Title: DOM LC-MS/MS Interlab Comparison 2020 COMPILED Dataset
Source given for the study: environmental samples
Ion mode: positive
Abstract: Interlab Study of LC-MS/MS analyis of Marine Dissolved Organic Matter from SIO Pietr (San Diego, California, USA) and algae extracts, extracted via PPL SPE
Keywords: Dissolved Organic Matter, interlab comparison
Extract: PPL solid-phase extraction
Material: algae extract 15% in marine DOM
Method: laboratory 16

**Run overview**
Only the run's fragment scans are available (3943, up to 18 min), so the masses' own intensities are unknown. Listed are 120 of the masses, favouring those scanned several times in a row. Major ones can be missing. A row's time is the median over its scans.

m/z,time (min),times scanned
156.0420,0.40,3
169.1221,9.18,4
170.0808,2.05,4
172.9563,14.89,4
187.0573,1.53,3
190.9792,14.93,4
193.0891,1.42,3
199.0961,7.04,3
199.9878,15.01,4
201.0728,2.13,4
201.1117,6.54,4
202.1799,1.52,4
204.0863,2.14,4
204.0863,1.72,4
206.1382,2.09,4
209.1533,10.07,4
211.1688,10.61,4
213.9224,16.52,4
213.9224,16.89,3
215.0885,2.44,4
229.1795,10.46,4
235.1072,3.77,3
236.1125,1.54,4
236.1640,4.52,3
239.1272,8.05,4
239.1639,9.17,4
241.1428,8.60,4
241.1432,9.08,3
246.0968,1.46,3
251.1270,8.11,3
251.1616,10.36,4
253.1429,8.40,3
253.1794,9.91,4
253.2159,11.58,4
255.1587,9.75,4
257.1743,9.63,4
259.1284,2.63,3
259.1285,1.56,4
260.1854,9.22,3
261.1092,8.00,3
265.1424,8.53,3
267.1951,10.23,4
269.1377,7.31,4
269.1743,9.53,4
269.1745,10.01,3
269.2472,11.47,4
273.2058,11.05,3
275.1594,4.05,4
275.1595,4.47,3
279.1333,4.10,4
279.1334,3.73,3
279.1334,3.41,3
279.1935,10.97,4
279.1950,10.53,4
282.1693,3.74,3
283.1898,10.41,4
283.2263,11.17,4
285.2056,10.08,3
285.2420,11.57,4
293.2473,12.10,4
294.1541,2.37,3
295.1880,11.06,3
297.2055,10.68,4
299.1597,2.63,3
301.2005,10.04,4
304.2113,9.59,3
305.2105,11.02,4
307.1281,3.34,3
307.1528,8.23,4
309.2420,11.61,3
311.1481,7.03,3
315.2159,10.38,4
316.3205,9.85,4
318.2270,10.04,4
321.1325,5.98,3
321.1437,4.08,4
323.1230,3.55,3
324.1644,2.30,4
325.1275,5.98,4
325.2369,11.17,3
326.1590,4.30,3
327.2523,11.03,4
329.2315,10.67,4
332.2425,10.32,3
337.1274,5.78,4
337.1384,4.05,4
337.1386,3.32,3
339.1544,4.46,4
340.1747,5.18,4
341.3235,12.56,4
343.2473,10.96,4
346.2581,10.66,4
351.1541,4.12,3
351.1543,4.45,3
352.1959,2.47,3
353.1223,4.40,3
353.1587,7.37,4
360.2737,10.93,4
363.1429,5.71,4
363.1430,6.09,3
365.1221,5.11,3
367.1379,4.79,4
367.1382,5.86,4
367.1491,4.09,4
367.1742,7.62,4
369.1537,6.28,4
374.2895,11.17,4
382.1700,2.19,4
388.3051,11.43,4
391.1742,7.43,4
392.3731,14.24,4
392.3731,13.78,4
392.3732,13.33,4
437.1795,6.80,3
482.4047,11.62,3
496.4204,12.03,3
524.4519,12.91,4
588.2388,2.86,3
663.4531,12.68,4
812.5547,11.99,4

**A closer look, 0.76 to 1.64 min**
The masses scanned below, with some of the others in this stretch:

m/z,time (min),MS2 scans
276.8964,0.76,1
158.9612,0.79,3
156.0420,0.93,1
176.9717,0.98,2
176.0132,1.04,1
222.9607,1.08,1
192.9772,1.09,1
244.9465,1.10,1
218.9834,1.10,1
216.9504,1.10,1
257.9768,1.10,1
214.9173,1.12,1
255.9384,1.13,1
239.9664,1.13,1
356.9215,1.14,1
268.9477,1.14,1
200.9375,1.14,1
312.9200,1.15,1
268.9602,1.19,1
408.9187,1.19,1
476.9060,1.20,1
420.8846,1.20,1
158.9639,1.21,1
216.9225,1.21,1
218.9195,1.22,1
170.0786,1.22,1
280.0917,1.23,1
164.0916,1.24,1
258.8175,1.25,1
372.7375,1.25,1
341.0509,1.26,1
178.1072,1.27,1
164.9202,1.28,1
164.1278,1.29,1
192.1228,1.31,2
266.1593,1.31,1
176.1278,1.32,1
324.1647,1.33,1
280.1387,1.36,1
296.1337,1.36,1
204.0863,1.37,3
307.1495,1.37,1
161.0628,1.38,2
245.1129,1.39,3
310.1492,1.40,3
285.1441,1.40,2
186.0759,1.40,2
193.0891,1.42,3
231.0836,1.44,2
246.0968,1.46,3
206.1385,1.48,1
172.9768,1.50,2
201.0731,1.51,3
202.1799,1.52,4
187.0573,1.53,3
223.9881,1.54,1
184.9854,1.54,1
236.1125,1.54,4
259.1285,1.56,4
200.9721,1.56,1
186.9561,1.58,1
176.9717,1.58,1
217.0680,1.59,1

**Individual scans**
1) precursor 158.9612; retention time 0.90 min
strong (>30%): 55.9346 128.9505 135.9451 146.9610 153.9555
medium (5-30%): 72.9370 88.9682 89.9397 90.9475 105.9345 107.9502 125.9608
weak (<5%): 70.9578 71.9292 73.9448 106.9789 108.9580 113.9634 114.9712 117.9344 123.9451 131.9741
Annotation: Likely inorganic or metal-containing ion. Confidence 0.80.

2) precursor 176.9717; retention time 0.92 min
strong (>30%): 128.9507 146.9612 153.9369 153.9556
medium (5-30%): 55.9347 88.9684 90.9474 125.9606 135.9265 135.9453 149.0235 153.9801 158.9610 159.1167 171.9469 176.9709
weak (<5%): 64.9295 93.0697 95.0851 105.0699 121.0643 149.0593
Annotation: Likely inorganic or metal-containing ion. Confidence 0.80.

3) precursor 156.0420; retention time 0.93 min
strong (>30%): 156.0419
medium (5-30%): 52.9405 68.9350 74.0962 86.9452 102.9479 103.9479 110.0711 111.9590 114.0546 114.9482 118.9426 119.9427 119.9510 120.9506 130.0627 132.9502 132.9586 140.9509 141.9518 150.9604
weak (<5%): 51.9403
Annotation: No annotation.

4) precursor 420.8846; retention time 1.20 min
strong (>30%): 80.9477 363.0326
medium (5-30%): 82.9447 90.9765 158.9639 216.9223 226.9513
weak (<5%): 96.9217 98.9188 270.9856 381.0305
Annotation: Likely inorganic or metal-containing ion. Confidence 0.80.

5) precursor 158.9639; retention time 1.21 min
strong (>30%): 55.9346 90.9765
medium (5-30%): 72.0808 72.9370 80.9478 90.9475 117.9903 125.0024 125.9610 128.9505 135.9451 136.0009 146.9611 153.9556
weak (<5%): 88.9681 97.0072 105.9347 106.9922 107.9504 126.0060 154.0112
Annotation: Likely salt cluster ion. Confidence 0.80.

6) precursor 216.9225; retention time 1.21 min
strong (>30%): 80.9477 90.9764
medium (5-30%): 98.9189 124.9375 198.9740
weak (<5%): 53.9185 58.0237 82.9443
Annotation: Likely inorganic or metal-containing ion. Confidence 0.80.

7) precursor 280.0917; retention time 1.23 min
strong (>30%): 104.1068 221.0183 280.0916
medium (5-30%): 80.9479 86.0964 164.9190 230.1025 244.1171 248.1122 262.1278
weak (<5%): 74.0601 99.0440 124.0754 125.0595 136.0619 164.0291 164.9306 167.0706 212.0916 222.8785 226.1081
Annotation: [M+Na]+ of C8H20NO6P; best candidate, uncertain: Glycero-3-phosphocholine, C[N+](C)(C)CCOP(=O)([O-])OCC(O)CO. Confidence 0.62. Likely class: Glycerophospholipids.
Peaks: 86.0964 C5H12N+; 104.1068 C5H14NO+; 221.0183 C5H11NaO6P+ (loss of C3H9N); 280.0916 precursor
Ranked candidates for C8H20NO6P [M+Na]+: Glycero-3-phosphocholine, C[N+](C)(C)CCOP(=O)([O-])OCC(O)CO (0.62); beta-glycerylphosphocholine, C[N+](C)(C)CCOP(=O)([O-])OC(CO)CO (0.04); other (0.34)

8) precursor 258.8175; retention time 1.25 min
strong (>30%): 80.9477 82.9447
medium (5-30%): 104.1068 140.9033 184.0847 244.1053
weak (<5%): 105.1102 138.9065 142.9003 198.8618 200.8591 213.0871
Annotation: Likely inorganic or metal-containing ion. Confidence 0.80.

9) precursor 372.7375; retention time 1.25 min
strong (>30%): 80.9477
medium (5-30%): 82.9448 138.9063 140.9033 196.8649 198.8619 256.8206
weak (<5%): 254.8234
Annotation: Likely inorganic or metal-containing ion. Confidence 0.80.

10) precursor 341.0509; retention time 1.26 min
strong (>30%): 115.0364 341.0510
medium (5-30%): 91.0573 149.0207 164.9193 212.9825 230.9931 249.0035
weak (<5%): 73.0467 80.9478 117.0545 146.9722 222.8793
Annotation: Tentatively O=S(=O)(O)CC1OC(OCC(O)CO)C(O)C(O)C1O or a related isomer (C9H18O10S, [M+Na]+). Confidence 0.61. Likely class: Glycerolipids.
Peaks: 91.0573 C4H11S+; 115.0364 C3H8NaO3+; 249.0035 C6H10NaO7S+ (loss of C3H8O3); 341.0510 precursor

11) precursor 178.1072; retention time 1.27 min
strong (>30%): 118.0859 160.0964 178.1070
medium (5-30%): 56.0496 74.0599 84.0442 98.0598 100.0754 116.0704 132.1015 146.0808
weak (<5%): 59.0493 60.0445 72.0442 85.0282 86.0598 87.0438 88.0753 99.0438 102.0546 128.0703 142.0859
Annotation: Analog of Bicine (O=C(O)CN(CCO)CCO); mass difference +14.0157, +CH2. Ion C7H16NO4+, neutral C7H15NO4. Likely change: one more CH2 (methylated form or homolog). The link is tentative.
Peaks: 56.0496 C3H6N+; 74.0599 C3H8NO+; 88.0753 C4H10NO+ (loss of C3H6O3); 100.0754 C5H10NO+ (loss of C2H6O3); 102.0546 C4H8NO2+ (loss of C3H8O2); 116.0704 C5H10NO2+ (loss of C2H6O2); 118.0859 C5H12NO2+ (loss of C2H4O2); 128.0703 C6H10NO2+; 132.1015 C6H14NO2+ (loss of CH2O2); 142.0859 C7H12NO2+ (loss of 2 H2O); 146.0808 C6H12NO3+ (loss of CH4O); 160.0964 C7H14NO3+ (loss of H2O); 178.1070 precursor

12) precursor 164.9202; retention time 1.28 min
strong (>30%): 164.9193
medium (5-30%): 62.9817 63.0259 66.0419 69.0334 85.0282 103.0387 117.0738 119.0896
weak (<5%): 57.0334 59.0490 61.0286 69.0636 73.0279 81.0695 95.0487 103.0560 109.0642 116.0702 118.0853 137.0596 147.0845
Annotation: Unassigned.

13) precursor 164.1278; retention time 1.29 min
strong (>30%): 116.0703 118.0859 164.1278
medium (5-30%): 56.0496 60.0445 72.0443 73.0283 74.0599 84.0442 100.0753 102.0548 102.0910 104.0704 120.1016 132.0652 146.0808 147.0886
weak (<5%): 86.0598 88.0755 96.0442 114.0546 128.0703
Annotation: The ion is C7H18NO3+. Confidence 1.00.
Peaks: 56.0496 C3H6N+; 60.0445 C2H6NO+; 72.0443 C3H6NO+; 73.0283 C3H5O2+; 74.0599 C3H8NO+ (loss of C4H10O2); 84.0442 C4H6NO+; 86.0598 C4H8NO+; 100.0753 C5H10NO+; 102.0548 C4H8NO2+; 102.0910 C5H12NO+ (loss of C2H6O2); 104.0704 C4H10NO2+ (loss of C3H8O); 116.0703 C5H10NO2+; 118.0859 C5H12NO2+ (loss of C2H6O); 120.1016 C5H14NO2+ (loss of C2H4O); 164.1278 precursor
Ranked candidates for C7H18NO3 [M]+: tris(2-hydroxyethyl)-methylazanium, C[N+](CCO)(CCO)CCO (0.52); other (0.48)

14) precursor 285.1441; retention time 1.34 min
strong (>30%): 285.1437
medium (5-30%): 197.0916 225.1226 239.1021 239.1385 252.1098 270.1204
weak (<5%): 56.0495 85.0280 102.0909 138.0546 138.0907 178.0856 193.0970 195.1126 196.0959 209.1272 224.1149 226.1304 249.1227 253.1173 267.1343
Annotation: [M+H]+ of C13H20N2O5, probably Palythene, CC=CNC1=C(OC)C(=NCC(=O)O)CC(O)(CO)C1. Confidence 0.76. Likely class: Carboxylic acids and derivatives.
Peaks: 56.0495 C3H6N+; 138.0546 C7H8NO2+; 195.1126 C10H15N2O2+ (loss of C3H6O3); 197.0916 C9H13N2O3+ (loss of C4H8O2); 224.1149 C11H16N2O3+•; 225.1226 C11H17N2O3+ (*N=C1CC(O)(CO)CC(NC=CC)=C1OC); 226.1304 C11H18N2O3+•; 239.1021 C11H15N2O4+ (loss of C2H6O); 239.1385 C12H19N2O3+ (loss of CH2O2); 249.1227 C13H17N2O3+ (loss of 2 H2O); 252.1098 C12H16N2O4+•; 253.1173 C12H17N2O4+ (loss of CH4O); 267.1343 C13H19N2O4+ (loss of H2O); 270.1204 C12H18N2O5+•; 285.1437 precursor
Ranked candidates for C13H20N2O5 [M+H]+: Palythene, CC=CNC1=C(OC)C(=NCC(=O)O)CC(O)(CO)C1 (0.76); other (0.24)

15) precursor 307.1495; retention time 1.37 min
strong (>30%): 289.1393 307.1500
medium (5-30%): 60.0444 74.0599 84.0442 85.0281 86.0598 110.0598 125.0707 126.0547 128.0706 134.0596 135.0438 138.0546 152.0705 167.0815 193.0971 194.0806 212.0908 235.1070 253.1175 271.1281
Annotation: C12H23N2O7+; most likely C12H22N2O7 as [M+H]+. No structure assigned. Confidence 0.95.
Peaks: 60.0444 C2H6NO+; 74.0599 C3H8NO+; 84.0442 C4H6NO+; 85.0281 C4H5O2+; 86.0598 C4H8NO+; 110.0598 C6H8NO+; 125.0707 C6H9N2O+; 126.0547 C6H8NO2+; 128.0706 C6H10NO2+; 134.0596 C8H8NO+; 135.0438 C8H7O2+; 138.0546 C7H8NO2+; 152.0705 C8H10NO2+; 167.0815 C8H11N2O2+; 193.0971 C10H13N2O2+; 194.0806 C10H12NO3+; 212.0908 C10H14NO4+; 235.1070 C12H15N2O3+; 253.1175 C12H17N2O4+ (loss of 3 H2O); 271.1281 C12H19N2O5+ (loss of 2 H2O); 289.1393 C12H21N2O6+ (loss of H2O); 307.1500 precursor

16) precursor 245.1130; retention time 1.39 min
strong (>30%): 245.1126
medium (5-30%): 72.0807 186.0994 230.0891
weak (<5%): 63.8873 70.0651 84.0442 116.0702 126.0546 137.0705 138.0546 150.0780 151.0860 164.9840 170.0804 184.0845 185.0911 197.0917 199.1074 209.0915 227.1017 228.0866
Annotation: [M+H]+ of C10H16N2O5, probably palythine, COC1C(=N)CC(O)(CO)CC1=NCC(=O)O. Confidence 0.84. Likely class: Carboxylic acids and derivatives.
Peaks: 70.0651 C4H8N+; 72.0807 C4H10N+; 84.0442 C4H6NO+; 116.0702 C5H10NO2+; 126.0546 C6H8NO2+; 137.0705 C7H9N2O+; 138.0546 C7H8NO2+; 151.0860 C8H11N2O+ (loss of C2H6O4); 170.0804 C8H12NO3+ (loss of C2H5NO2); 185.0911 C8H13N2O3+ (*N=C1CC(O)(CO)CC(=N)C1OC); 197.0917 C9H13N2O3+ (loss of CH4O2); 199.1074 C9H15N2O3+ (loss of CH2O2); 209.0915 C10H13N2O3+ (loss of 2 H2O); 227.1017 C10H15N2O4+ (loss of H2O); 228.0866 C10H14NO5+ (loss of NH3); 230.0891 C9H14N2O5+•; 245.1126 precursor
Ranked candidates for C10H16N2O5 [M+H]+: palythine, COC1C(=N)CC(O)(CO)CC1=NCC(=O)O (0.84); other (0.16)

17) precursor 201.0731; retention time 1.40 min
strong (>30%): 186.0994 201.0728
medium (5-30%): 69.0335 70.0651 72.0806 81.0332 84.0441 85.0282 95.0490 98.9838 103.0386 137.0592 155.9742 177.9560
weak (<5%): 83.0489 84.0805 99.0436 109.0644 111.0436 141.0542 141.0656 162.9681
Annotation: Ion formula probably C7H14NaO5+.

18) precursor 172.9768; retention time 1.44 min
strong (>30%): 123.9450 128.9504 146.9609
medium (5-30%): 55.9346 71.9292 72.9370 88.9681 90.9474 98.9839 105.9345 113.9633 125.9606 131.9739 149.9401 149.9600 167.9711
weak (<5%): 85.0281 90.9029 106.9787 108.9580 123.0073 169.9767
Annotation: Likely inorganic or metal-containing ion. Confidence 0.80.

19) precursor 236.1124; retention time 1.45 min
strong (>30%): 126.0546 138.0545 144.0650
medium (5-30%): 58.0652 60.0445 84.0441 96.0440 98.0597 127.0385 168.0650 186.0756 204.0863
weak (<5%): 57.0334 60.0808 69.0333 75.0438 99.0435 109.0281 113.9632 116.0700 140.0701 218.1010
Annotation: [M+H]+ of C9H17NO6; probably Methyl 2-acetamido-2-deoxy-glucopyranoside, COC1OC(CO)C(O)C(O)C1NC(C)=O or a near isomer. Confidence 0.76. Likely class: Organooxygen compounds.
Peaks: 58.0652 C3H8N+; 60.0445 C2H6NO+; 84.0441 C4H6NO+; 96.0440 C5H6NO+; 98.0597 C5H8NO+; 109.0281 C6H5O2+; 116.0700 C5H10NO2+; 126.0546 C6H8NO2+; 127.0385 C6H7O3+; 138.0545 C7H8NO2+; 144.0650 C6H10NO3+ (loss of C3H8O3); 168.0650 C8H10NO3+; 186.0756 C8H12NO4+; 204.0863 C8H14NO5+ (loss of CH4O); 218.1010 C9H16NO5+ (loss of H2O)

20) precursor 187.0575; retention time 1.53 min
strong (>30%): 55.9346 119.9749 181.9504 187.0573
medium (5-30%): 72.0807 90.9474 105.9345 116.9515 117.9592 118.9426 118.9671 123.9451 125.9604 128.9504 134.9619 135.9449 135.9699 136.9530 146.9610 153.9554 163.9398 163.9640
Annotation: Ion formula probably C6H12NaO5+. Some main peaks are unassigned, so the spectrum may be mixed.

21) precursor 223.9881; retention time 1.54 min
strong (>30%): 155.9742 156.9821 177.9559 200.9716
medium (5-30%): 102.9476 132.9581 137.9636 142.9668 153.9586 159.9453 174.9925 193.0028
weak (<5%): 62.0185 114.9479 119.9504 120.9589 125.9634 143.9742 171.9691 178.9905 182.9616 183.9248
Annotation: Likely inorganic or metal-containing ion. Confidence 0.80.

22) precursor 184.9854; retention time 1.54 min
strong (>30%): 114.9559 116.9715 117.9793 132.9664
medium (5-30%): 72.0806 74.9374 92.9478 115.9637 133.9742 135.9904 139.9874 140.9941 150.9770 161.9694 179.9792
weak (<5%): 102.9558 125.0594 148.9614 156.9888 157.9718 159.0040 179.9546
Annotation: Likely inorganic or metal-containing ion. Confidence 0.80.

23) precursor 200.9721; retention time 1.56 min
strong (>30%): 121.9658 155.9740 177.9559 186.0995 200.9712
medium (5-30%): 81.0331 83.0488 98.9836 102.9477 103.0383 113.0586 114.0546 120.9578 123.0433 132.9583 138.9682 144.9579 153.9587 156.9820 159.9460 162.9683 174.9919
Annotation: Likely inorganic or metal-containing ion. Confidence 0.65.

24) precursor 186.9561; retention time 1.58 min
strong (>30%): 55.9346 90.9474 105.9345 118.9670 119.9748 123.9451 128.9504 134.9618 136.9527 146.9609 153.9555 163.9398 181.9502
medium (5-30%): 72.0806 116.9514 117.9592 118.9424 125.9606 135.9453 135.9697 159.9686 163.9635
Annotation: Likely inorganic or metal-containing ion. Confidence 0.80.

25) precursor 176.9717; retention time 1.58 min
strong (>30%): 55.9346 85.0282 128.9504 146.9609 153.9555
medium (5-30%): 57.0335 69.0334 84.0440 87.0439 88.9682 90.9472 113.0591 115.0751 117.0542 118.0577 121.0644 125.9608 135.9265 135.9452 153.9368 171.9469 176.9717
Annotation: Likely inorganic or metal-containing ion. Confidence 0.80.

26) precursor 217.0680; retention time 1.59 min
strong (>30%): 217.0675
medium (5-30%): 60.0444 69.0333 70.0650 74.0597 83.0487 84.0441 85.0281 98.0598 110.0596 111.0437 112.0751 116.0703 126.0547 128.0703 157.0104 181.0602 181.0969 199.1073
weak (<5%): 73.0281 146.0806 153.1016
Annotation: Small ions: 126.0547 C6H8NO2+, 112.0751 C6H10NO+, 110.0596 C6H8NO+, 98.0598 C5H8NO+, 84.0441 C4H6NO+, 74.0597 C3H8NO+, 73.0281 C3H5O2+, 70.0650 C4H8N+, 60.0444 C2H6NO+. Often a marker: 84.0441 (glutamate or glutamine fragment), 70.0650 (proline immonium); isomers are possible.

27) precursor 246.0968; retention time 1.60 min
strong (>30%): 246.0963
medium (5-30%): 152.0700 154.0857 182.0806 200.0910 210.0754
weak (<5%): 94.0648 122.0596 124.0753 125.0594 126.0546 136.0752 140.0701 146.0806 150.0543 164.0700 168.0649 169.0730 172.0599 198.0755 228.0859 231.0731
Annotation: [M+H]+ of C10H15NO6; best candidate, uncertain: Mycosporine glycine, COC1=C(NCC(=O)O)CC(O)(CO)CC1=O. Confidence 0.53. Likely class: Carboxylic acids and derivatives.
Peaks: 94.0648 C6H8N+; 122.0596 C7H8NO+; 124.0753 C7H10NO+; 125.0594 C7H9O2+; 126.0546 C6H8NO2+; 136.0752 C8H10NO+; 140.0701 C7H10NO2+; 146.0806 C6H12NO3+; 150.0543 C8H8NO2+; 152.0700 C8H10NO2+ (loss of C2H6O4); 154.0857 C8H12NO2+ (loss of C2H4O4); 164.0700 C9H10NO2+; 168.0649 C8H10NO3+ (loss of C2H6O3); 172.0599 C7H10NO4+ (loss of C3H6O2); 182.0806 C9H12NO3+ (loss of CH2O2 + H2O); 198.0755 C9H12NO4+ (loss of CH4O2); 200.0910 C9H14NO4+ (loss of CH2O2); 210.0754 C10H12NO4+ (loss of 2 H2O); 228.0859 C10H14NO5+ (loss of H2O); 246.0963 precursor
Ranked candidates for C10H15NO6 [M+H]+: Mycosporine glycine, COC1=C(NCC(=O)O)CC(O)(CO)CC1=O (0.53); other (0.47)

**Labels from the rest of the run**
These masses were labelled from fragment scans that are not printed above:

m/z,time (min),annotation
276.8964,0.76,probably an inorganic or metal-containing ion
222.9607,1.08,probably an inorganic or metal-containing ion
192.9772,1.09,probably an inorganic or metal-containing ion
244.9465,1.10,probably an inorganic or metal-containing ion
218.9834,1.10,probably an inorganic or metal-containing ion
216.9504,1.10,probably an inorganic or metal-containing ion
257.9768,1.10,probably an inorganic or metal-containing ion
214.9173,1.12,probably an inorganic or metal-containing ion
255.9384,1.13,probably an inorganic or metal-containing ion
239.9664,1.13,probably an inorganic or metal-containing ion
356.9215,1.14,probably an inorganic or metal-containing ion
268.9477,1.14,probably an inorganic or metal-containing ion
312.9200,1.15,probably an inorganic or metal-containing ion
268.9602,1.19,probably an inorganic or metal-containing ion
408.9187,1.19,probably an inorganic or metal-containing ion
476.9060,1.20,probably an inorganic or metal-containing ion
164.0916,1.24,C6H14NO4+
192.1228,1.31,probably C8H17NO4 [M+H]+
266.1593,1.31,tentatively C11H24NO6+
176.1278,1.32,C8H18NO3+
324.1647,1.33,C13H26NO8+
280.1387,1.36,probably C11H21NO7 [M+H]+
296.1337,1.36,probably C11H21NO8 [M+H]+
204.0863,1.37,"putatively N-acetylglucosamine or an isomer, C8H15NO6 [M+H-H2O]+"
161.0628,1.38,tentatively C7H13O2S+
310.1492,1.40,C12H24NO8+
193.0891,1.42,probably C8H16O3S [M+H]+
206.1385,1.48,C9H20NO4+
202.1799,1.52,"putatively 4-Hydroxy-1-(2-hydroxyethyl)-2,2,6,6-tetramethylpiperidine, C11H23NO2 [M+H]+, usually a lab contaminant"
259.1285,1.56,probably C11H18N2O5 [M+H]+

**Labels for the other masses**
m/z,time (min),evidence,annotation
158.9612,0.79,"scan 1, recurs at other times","probably an inorganic or metal-containing ion (perhaps background, or a peak's tail)"
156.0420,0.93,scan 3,unknown
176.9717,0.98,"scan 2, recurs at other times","probably an inorganic or metal-containing ion (perhaps background, or a peak's tail)"
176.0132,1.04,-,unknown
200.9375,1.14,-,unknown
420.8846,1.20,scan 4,probably an inorganic or metal-containing ion
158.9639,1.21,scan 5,probably a salt cluster ion
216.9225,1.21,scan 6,probably an inorganic or metal-containing ion
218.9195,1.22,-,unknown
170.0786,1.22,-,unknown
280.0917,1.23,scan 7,"tentatively Glycero-3-phosphocholine, C8H20NO6P [M+Na]+"
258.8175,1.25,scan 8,probably an inorganic or metal-containing ion
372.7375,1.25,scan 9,probably an inorganic or metal-containing ion
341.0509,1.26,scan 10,"tentatively O=S(=O)(O)CC1OC(OCC(O)CO)C(O)C(O)C1O or an isomer, C9H18O10S [M+Na]+"
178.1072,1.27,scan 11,C7H16NO4+
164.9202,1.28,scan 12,unknown
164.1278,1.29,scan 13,C7H18NO3+
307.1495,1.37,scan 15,probably C12H22N2O7 [M+H]+
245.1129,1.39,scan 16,"likely palythine, C10H16N2O5 [M+H]+"
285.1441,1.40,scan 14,"likely Palythene, C13H20N2O5 [M+H]+"
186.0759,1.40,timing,probably [M+H-2H2O]+ of the molecule that gives 204.0863 (putatively N-acetylglucosamine or an isomer)
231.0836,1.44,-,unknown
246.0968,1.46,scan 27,"tentatively Mycosporine glycine, C10H15NO6 [M+H]+"
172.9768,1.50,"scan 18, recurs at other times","probably an inorganic or metal-containing ion (perhaps background, or a peak's tail)"
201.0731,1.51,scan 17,tentatively C7H14NaO5+
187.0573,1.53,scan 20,tentatively C6H12NaO5+ (the spectrum may be mixed)
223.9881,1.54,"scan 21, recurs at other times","probably an inorganic or metal-containing ion (perhaps background, or a peak's tail)"
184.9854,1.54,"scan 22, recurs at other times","probably an inorganic or metal-containing ion (perhaps background, or a peak's tail)"
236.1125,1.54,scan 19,"likely Methyl 2-acetamido-2-deoxy-glucopyranoside or an isomer, C9H17NO6 [M+H]+"
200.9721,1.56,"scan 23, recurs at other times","probably an inorganic or metal-containing ion (perhaps background, or a peak's tail)"
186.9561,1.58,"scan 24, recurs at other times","probably an inorganic or metal-containing ion (perhaps background, or a peak's tail)"
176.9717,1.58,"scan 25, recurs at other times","probably an inorganic or metal-containing ion (perhaps background, or a peak's tail)"
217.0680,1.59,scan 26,unknown

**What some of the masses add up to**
- At 1.37 min, 2 masses probably come from one molecule, putatively N-acetylglucosamine or an isomer (C8H15NO6): 204.0863 [M+H-H2O]+ and 186.0759 [M+H-2H2O]+.